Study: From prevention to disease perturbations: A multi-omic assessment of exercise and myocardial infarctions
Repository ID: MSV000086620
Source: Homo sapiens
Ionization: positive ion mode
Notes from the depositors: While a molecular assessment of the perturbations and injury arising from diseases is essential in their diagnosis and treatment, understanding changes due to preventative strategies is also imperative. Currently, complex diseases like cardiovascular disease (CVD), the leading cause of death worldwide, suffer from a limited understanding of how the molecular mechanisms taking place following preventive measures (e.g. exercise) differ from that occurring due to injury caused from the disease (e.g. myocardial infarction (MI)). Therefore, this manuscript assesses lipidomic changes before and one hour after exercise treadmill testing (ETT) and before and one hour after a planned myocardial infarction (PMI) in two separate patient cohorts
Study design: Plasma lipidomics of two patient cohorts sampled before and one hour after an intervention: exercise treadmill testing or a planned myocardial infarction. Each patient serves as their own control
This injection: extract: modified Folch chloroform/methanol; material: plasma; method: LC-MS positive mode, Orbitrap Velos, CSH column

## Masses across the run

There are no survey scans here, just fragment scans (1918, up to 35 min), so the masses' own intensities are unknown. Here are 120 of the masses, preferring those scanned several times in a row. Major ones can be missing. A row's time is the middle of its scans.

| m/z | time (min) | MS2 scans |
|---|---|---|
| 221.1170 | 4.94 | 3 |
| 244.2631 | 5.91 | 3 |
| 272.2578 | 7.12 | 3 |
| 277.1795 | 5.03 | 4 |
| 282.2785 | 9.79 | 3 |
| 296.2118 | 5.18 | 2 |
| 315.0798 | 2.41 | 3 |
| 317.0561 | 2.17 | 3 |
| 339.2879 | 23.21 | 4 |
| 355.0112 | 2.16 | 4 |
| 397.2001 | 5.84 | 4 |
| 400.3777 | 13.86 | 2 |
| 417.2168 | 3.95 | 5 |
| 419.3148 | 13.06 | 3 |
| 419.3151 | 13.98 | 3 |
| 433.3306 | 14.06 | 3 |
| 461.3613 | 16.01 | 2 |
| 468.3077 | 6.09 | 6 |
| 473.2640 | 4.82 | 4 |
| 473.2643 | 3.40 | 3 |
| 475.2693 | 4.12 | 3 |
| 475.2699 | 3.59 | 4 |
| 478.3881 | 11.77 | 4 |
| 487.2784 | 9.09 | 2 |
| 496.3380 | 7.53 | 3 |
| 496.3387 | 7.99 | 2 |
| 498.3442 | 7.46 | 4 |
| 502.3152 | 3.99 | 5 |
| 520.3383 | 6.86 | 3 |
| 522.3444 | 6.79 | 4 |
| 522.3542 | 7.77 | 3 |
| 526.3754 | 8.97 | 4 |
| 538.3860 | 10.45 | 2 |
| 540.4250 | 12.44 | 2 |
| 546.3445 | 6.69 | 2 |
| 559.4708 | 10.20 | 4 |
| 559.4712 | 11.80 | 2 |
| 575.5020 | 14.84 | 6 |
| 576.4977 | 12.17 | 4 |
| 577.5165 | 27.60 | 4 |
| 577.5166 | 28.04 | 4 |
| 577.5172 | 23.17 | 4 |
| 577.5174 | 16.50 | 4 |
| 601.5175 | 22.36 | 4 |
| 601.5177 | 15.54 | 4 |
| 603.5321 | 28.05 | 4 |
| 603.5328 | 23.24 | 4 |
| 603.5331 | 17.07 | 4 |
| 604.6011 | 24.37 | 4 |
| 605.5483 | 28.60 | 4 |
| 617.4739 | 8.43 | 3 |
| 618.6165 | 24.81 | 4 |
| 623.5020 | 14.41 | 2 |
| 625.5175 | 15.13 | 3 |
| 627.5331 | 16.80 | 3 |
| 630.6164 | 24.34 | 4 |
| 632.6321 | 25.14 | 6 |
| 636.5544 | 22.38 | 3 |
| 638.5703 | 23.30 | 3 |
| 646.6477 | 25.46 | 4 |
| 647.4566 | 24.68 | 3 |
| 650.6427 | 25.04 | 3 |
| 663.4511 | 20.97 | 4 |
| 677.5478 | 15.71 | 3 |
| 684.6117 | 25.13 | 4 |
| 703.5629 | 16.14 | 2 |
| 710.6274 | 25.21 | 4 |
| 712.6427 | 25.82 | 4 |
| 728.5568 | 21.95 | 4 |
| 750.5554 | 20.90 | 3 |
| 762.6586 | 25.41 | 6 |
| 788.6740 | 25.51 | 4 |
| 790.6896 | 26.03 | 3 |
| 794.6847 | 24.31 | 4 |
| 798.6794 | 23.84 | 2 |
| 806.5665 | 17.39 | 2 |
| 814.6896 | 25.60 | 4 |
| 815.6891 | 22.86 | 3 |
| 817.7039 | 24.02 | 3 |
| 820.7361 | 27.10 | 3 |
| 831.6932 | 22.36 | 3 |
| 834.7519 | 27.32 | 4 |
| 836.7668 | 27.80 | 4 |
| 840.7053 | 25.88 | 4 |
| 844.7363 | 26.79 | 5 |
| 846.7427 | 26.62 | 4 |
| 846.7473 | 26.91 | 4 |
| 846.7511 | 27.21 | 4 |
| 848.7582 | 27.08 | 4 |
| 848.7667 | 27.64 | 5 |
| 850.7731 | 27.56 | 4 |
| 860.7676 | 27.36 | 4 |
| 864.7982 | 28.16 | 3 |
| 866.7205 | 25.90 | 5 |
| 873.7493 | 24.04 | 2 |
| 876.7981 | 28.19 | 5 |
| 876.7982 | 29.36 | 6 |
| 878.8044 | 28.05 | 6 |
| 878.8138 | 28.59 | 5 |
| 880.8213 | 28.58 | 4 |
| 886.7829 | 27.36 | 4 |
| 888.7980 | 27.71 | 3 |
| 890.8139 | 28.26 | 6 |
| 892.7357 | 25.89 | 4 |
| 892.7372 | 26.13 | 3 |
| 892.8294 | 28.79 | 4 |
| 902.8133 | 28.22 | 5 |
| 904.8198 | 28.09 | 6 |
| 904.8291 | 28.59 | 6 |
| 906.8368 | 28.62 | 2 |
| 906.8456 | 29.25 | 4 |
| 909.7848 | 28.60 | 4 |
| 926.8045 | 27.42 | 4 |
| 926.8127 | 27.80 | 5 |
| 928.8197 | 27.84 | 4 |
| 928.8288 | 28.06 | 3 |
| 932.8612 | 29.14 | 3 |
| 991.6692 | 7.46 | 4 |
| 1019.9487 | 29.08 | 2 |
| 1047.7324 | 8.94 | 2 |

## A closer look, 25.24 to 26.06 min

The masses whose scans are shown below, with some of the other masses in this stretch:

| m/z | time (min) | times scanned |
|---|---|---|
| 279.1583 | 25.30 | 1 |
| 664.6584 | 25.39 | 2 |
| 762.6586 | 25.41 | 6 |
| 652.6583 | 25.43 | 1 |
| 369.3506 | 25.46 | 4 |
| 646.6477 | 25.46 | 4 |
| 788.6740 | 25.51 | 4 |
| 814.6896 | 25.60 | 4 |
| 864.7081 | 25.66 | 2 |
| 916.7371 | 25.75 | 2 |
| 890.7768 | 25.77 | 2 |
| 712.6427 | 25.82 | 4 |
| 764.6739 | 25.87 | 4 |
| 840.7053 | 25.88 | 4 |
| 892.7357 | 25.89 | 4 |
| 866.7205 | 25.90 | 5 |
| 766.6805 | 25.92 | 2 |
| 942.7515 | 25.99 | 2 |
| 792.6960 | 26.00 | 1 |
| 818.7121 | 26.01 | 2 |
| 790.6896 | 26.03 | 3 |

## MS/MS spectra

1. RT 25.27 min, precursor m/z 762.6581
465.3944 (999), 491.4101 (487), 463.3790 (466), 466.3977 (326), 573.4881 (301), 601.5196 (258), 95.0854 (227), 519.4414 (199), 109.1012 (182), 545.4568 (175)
Lipid: TG 44:3 (C47H84O6, [M+NH4]+).
Assigned peaks: 601.5196 C39H69O4+ (C8H19NO2 lost); 573.4881 C37H65O4+ (C10H23NO2 lost); 545.4568 C35H61O4+; 519.4414 C33H59O4+; 491.4101 C31H55O4+; 465.3944 C29H53O4+; 463.3790 C29H51O4+; 109.1012 C8H13+; 95.0854 C7H11+

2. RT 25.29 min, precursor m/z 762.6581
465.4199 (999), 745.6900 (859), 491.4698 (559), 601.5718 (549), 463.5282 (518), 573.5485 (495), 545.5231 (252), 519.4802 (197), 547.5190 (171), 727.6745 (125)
Ion formula probably C47H88NO6+. A better scan would help confirm this.

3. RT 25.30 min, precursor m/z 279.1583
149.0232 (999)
C16H23O4+; most likely C16H22O4 as [M+H]+. No structure assigned. Class: Benzene and substituted derivatives. A better scan would help confirm this.
Ranked candidates for C16H22O4 [M+H]+: Dibutyl phthalate, CCCCOC(=O)c1ccccc1C(=O)OCCCC, p=29%; Diisobutyl phthalate, CC(C)COC(=O)c1ccccc1C(=O)OCC(C)C, p=4%; Octyl hydrogen phthalate, CCCCCCCCOC(=O)c1ccccc1C(=O)O, p=4%; not listed, p=63%
Assigned peaks: 149.0232 C8H5O3+ (C8H18O lost)

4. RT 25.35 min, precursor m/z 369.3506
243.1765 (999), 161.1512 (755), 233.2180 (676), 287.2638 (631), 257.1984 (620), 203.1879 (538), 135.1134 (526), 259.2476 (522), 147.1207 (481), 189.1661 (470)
Ion formula probably C27H45+. A better scan would help confirm this. Much of the strong signal is not assigned to this ion.

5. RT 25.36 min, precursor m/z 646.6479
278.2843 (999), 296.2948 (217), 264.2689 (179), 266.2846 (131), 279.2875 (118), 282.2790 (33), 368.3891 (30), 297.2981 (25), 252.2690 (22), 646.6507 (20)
Composition C43H84NO2+; not identified further. Class: Sphingolipids.
Assigned peaks: 646.6507 C43H84NO2+ precursor; 296.2948 C19H38NO+; 278.2843 C19H36N+; 266.2846 C18H36N+; 264.2689 C18H34N+

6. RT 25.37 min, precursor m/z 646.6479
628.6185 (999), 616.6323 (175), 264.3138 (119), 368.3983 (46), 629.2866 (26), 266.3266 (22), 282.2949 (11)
Composition C43H84NO2+; not identified further. A better scan would help confirm this.

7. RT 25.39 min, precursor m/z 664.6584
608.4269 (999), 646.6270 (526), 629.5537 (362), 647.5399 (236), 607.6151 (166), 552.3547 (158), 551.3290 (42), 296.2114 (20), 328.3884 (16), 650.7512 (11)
Ion formula probably C43H86NO3+. A better scan would help confirm this. Much of the strong signal is not assigned to this ion.

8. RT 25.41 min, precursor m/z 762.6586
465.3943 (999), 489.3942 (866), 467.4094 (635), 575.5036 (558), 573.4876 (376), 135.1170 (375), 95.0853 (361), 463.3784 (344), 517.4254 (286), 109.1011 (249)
triacylglycerol; TG 44:3; C47H84O6; [M+NH4]+.
Assigned peaks: 575.5036 C37H67O4+ (C10H21NO2 lost); 573.4876 C37H65O4+ (C10H23NO2 lost); 517.4254 C33H57O4+; 489.3942 C31H53O4+; 467.4094 C29H55O4+; 465.3943 C29H53O4+; 463.3784 C29H51O4+; 135.1170 C10H15+; 109.1011 C8H13+; 95.0853 C7H11+

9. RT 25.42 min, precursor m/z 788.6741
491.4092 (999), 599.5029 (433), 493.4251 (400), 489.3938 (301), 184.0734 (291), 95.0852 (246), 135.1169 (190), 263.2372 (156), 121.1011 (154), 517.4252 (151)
Level 3: TG 46:4 | C49H86O6 | [M+NH4]+.
Assigned peaks: 599.5029 C39H67O4+ (C10H23NO2 lost); 517.4252 C33H57O4+; 493.4251 C31H57O4+; 491.4092 C31H55O4+; 489.3938 C31H53O4+; 263.2372 C18H31O+; 135.1169 C10H15+; 121.1011 C9H13+; 95.0852 C7H11+

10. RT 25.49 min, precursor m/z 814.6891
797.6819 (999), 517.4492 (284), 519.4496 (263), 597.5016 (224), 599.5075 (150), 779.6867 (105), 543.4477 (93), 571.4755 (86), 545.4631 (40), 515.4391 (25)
Ion formula probably C51H92NO6+.

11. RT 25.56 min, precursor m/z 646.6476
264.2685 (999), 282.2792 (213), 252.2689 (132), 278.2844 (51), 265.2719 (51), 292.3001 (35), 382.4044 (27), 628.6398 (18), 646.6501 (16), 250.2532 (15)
The fragments point to ceramide: Cer 18:1;O2/25:0, C43H85NO3, [M+H-H2O]+.
Assigned peaks: 646.6501 C43H84NO2+ precursor; 282.2792 C18H36NO+; 278.2844 C19H36N+; 264.2685 C18H34N+; 252.2689 C17H34N+

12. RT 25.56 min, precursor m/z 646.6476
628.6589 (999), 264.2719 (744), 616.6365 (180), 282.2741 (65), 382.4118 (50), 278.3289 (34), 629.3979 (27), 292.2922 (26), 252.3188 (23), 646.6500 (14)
Composition C43H84NO2+; not identified further. A better scan would help confirm this. Much of the strong signal is not assigned to this ion.

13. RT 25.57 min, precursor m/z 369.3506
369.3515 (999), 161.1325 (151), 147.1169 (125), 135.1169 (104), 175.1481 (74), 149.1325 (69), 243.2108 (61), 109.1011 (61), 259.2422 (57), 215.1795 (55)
Composition C27H45+; not identified further. Class: Steroids and steroid derivatives.
Assigned peaks: 369.3515 C27H45+ precursor; 259.2422 C19H31+ (C8H14 lost); 243.2108 C18H27+ (C9H18 lost); 215.1795 C16H23+ (C11H22 lost); 175.1481 C13H19+ (C14H26 lost); 161.1325 C12H17+; 149.1325 C11H17+; 147.1169 C11H15+; 135.1169 C10H15+; 109.1011 C8H13+

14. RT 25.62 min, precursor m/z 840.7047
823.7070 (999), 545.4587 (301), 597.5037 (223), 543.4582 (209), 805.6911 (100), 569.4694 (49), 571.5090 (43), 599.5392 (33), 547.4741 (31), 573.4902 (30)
Composition C53H94NO6+; not identified further. Class: Glycerolipids.
Assigned peaks: 823.7070 C53H93NO5+•; 805.6911 C53H91NO4+•; 571.5090 C38H67O3+

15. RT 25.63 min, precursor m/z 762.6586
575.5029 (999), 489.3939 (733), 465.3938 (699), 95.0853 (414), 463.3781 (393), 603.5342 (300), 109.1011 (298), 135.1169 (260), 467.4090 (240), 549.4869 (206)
[M+NH4]+ of TG 44:3, C47H84O6 (rule-based lipid annotation).
Assigned peaks: 603.5342 C39H71O4+ (C8H17NO2 lost); 575.5029 C37H67O4+ (C10H21NO2 lost); 549.4869 C35H65O4+; 489.3939 C31H53O4+; 467.4090 C29H55O4+; 465.3938 C29H53O4+; 463.3781 C29H51O4+; 135.1169 C10H15+; 109.1011 C8H13+; 95.0853 C7H11+

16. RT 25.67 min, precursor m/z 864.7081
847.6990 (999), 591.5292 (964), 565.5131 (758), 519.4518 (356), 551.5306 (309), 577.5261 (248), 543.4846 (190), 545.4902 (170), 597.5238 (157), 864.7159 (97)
Ion formula probably C55H94NO6+. A better scan would help confirm this.

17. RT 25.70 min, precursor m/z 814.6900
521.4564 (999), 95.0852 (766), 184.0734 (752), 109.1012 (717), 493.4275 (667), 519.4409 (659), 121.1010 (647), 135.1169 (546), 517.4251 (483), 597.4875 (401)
Precursor ion composition C51H92NO6+; no structure assigned.
Assigned peaks: 597.4875 C39H65O4+; 521.4564 C33H61O4+; 519.4409 C33H59O4+; 517.4251 C33H57O4+; 493.4275 C34H55NO+•; 135.1169 C10H15+; 121.1010 C9H13+; 109.1012 C8H13+; 95.0852 C7H11+

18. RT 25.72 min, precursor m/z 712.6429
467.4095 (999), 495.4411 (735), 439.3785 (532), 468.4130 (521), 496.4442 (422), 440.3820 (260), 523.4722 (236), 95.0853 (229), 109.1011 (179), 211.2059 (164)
[M+NH4]+ of TG 40:0, C43H82O6 (rule-based lipid annotation).
Assigned peaks: 523.4722 C33H63O4+ (C10H23NO2 lost); 495.4411 C31H59O4+; 467.4095 C29H55O4+; 439.3785 C27H51O4+; 211.2059 C14H27O+; 109.1011 C8H13+; 95.0853 C7H11+

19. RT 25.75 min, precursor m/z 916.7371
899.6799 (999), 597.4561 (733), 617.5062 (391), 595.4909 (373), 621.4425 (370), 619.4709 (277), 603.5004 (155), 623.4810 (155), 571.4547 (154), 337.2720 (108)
Ion formula probably C59H98NO6+.

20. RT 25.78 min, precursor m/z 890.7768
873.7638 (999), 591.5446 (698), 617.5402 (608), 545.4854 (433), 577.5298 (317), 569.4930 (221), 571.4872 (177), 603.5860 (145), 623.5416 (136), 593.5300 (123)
Ion formula probably C55H104NO7+. A better scan would help confirm this.

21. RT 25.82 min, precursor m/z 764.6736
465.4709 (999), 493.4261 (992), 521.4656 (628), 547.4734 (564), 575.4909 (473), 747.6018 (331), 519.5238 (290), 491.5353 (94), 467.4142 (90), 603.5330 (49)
Composition C47H90NO6+; not identified further.

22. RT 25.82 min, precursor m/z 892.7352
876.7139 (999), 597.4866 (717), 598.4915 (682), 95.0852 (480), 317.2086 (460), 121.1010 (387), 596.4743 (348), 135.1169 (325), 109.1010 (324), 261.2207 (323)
[M+NH4]+ of TG 54:8, C57H94O6 (rule-based lipid annotation).
Assigned peaks: 597.4866 C39H65O4+; 261.2207 C18H29O+; 135.1169 C10H15+; 121.1010 C9H13+; 109.1010 C8H13+; 95.0852 C7H11+

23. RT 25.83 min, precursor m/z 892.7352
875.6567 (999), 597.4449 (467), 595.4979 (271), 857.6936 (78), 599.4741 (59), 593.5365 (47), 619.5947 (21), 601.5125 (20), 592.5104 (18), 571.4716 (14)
Ion formula probably C57H98NO6+. A better scan would help confirm this. Much of the strong signal is not assigned to this ion.

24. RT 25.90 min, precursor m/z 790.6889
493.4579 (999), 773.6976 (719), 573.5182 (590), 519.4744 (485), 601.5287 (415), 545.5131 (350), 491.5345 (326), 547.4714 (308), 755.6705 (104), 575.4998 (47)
Ion formula probably C49H92NO6+.

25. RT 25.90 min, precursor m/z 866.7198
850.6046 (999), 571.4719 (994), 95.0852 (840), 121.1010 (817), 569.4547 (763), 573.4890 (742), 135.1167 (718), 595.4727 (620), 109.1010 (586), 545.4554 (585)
Lipid: TG 52:7 (C55H92O6, [M+NH4]+).
Assigned peaks: 595.4727 C39H63O4+; 573.4890 C37H65O4+; 571.4719 C37H63O4+; 569.4547 C37H61O4+; 545.4554 C35H61O4+; 135.1167 C10H15+; 121.1010 C9H13+; 109.1010 C8H13+; 95.0852 C7H11+

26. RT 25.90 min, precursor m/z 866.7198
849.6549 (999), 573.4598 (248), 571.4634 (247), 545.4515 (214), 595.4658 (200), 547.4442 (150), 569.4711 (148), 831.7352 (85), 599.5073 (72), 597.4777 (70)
Ion formula probably C55H96NO6+. Much of the strong signal is not assigned to this ion.

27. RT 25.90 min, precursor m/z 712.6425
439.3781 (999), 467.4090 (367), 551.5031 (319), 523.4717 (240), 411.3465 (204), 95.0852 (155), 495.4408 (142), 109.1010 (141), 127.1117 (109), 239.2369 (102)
triacylglycerol; TG 40:0; C43H82O6; [M+NH4]+.
Assigned peaks: 551.5031 C35H67O4+ (C8H19NO2 lost); 523.4717 C33H63O4+ (C10H23NO2 lost); 495.4408 C31H59O4+; 467.4090 C29H55O4+; 439.3781 C27H51O4+; 411.3465 C25H47O4+; 239.2369 C16H31O+; 127.1117 C8H15O+; 109.1010 C8H13+; 95.0852 C7H11+

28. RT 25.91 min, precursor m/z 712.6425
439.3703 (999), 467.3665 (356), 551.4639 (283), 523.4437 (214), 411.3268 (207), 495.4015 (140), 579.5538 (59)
Ion formula probably C43H86NO6+. Much of the strong signal is not assigned to this ion.

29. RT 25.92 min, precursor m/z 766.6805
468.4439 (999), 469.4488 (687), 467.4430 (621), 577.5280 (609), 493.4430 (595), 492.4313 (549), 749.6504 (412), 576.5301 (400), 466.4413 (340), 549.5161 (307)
Ion formula probably C47H90NO6+. What was isolated is the M+2 isotope of that ion.

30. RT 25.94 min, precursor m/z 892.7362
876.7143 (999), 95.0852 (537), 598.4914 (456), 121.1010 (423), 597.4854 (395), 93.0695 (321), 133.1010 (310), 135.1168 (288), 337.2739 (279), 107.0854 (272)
Level 3: TG 54:8 | C57H94O6 | [M+NH4]+. Only the total of carbons and double bonds is known.
Assigned peaks: 597.4854 C39H65O4+; 337.2739 C21H37O3+; 135.1168 C10H15+; 133.1010 C10H13+; 121.1010 C9H13+; 107.0854 C8H11+; 95.0852 C7H11+; 93.0695 C7H9+

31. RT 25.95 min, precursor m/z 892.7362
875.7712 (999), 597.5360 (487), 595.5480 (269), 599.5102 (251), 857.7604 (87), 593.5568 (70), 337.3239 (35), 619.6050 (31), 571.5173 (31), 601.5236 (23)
Ion formula probably C57H98NO6+.

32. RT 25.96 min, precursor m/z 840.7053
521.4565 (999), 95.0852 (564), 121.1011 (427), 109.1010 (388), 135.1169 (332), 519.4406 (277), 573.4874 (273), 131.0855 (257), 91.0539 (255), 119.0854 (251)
Lipid: TG 50:6 (C53H90O6, [M+NH4]+). Sum composition; the individual chains are not resolved.
Assigned peaks: 573.4874 C37H65O4+; 521.4565 C33H61O4+; 519.4406 C33H59O4+; 135.1169 C10H15+; 131.0855 C10H11+; 121.1011 C9H13+; 119.0854 C9H11+; 109.1010 C8H13+; 95.0852 C7H11+; 91.0539 C7H7+

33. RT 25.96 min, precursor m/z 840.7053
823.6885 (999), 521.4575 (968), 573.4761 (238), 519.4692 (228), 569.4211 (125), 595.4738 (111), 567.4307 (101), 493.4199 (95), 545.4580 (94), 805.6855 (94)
Ion formula probably C53H94NO6+. A better scan would help confirm this.
Assigned peaks: 595.4738 C39H63O4+; 573.4761 C36H63NO4+•; 569.4211 C36H57O5+; 545.4580 C35H61O4+; 521.4575 C33H61O4+

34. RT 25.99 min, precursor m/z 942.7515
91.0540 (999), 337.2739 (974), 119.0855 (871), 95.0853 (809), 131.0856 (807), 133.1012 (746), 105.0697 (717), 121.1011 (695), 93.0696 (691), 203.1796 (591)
[M+NH4]+ of TG 58:11, C61H96O6 (rule-based lipid annotation).
Assigned peaks: 337.2739 C21H37O3+; 203.1796 C15H23+; 133.1012 C10H13+; 131.0856 C10H11+; 121.1011 C9H13+; 119.0855 C9H11+; 105.0697 C8H9+; 95.0853 C7H11+; 93.0696 C7H9+; 91.0540 C7H7+

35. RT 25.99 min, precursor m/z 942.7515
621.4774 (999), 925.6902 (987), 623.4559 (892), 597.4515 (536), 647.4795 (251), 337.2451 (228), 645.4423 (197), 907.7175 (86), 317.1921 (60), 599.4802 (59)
Ion formula probably C61H100NO6+.

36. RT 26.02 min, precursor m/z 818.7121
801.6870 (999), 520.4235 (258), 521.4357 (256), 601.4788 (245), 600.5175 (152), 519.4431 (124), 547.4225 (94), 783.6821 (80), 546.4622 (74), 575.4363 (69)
Composition C51H94NO6+; not identified further. What was isolated is the M+2 isotope of that ion.

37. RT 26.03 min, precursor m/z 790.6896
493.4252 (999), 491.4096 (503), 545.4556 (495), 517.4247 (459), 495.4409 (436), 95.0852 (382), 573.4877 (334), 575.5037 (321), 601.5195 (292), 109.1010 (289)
Lipid: TG 46:3 (C49H88O6, [M+NH4]+).
Assigned peaks: 601.5195 C39H69O4+ (C10H23NO2 lost); 575.5037 C37H67O4+; 573.4877 C37H65O4+; 545.4556 C35H61O4+; 517.4247 C33H57O4+; 495.4409 C31H59O4+; 493.4252 C31H57O4+; 491.4096 C31H55O4+; 109.1010 C8H13+; 95.0852 C7H11+

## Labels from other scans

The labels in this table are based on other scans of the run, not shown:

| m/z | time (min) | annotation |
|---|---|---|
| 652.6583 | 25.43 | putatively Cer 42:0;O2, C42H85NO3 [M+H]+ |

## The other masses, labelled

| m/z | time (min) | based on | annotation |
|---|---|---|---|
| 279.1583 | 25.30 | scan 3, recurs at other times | probably C16H22O4 [M+H]+ (perhaps background, or a peak's tail) |
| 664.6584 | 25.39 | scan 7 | tentatively C43H86NO3+ (the spectrum may be mixed) |
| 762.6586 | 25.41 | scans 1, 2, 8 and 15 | TG 44:3, C47H84O6 [M+NH4]+ |
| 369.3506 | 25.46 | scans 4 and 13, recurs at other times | tentatively C27H45+ (the spectrum may be mixed) (perhaps background, or a peak's tail) |
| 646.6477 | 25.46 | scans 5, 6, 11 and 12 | Cer 18:1;O2/25:0, C43H85NO3 [M+H-H2O]+ |
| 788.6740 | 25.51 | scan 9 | TG 46:4, C49H86O6 [M+NH4]+ |
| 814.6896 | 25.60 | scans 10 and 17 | tentatively C51H92NO6+ |
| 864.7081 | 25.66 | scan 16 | tentatively C55H94NO6+ |
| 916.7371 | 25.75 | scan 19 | tentatively C59H98NO6+ |
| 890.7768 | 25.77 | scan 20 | tentatively C55H104NO7+ |
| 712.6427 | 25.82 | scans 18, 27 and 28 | TG 40:0, C43H82O6 [M+NH4]+ |
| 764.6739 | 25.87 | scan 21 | probably C47H90NO6+ |
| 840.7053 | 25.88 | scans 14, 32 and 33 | TG 50:6, C53H90O6 [M+NH4]+ |
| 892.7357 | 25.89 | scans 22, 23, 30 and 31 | TG 54:8, C57H94O6 [M+NH4]+ |
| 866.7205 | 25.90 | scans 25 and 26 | TG 52:7, C55H92O6 [M+NH4]+ |
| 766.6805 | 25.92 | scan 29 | perhaps an isotope peak of C47H90NO6+ |
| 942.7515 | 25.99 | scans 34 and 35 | TG 58:11, C61H96O6 [M+NH4]+ |
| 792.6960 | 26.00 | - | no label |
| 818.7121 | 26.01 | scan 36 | perhaps an isotope peak of C51H94NO6+ |
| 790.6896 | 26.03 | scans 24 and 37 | TG 46:3, C49H88O6 [M+NH4]+ |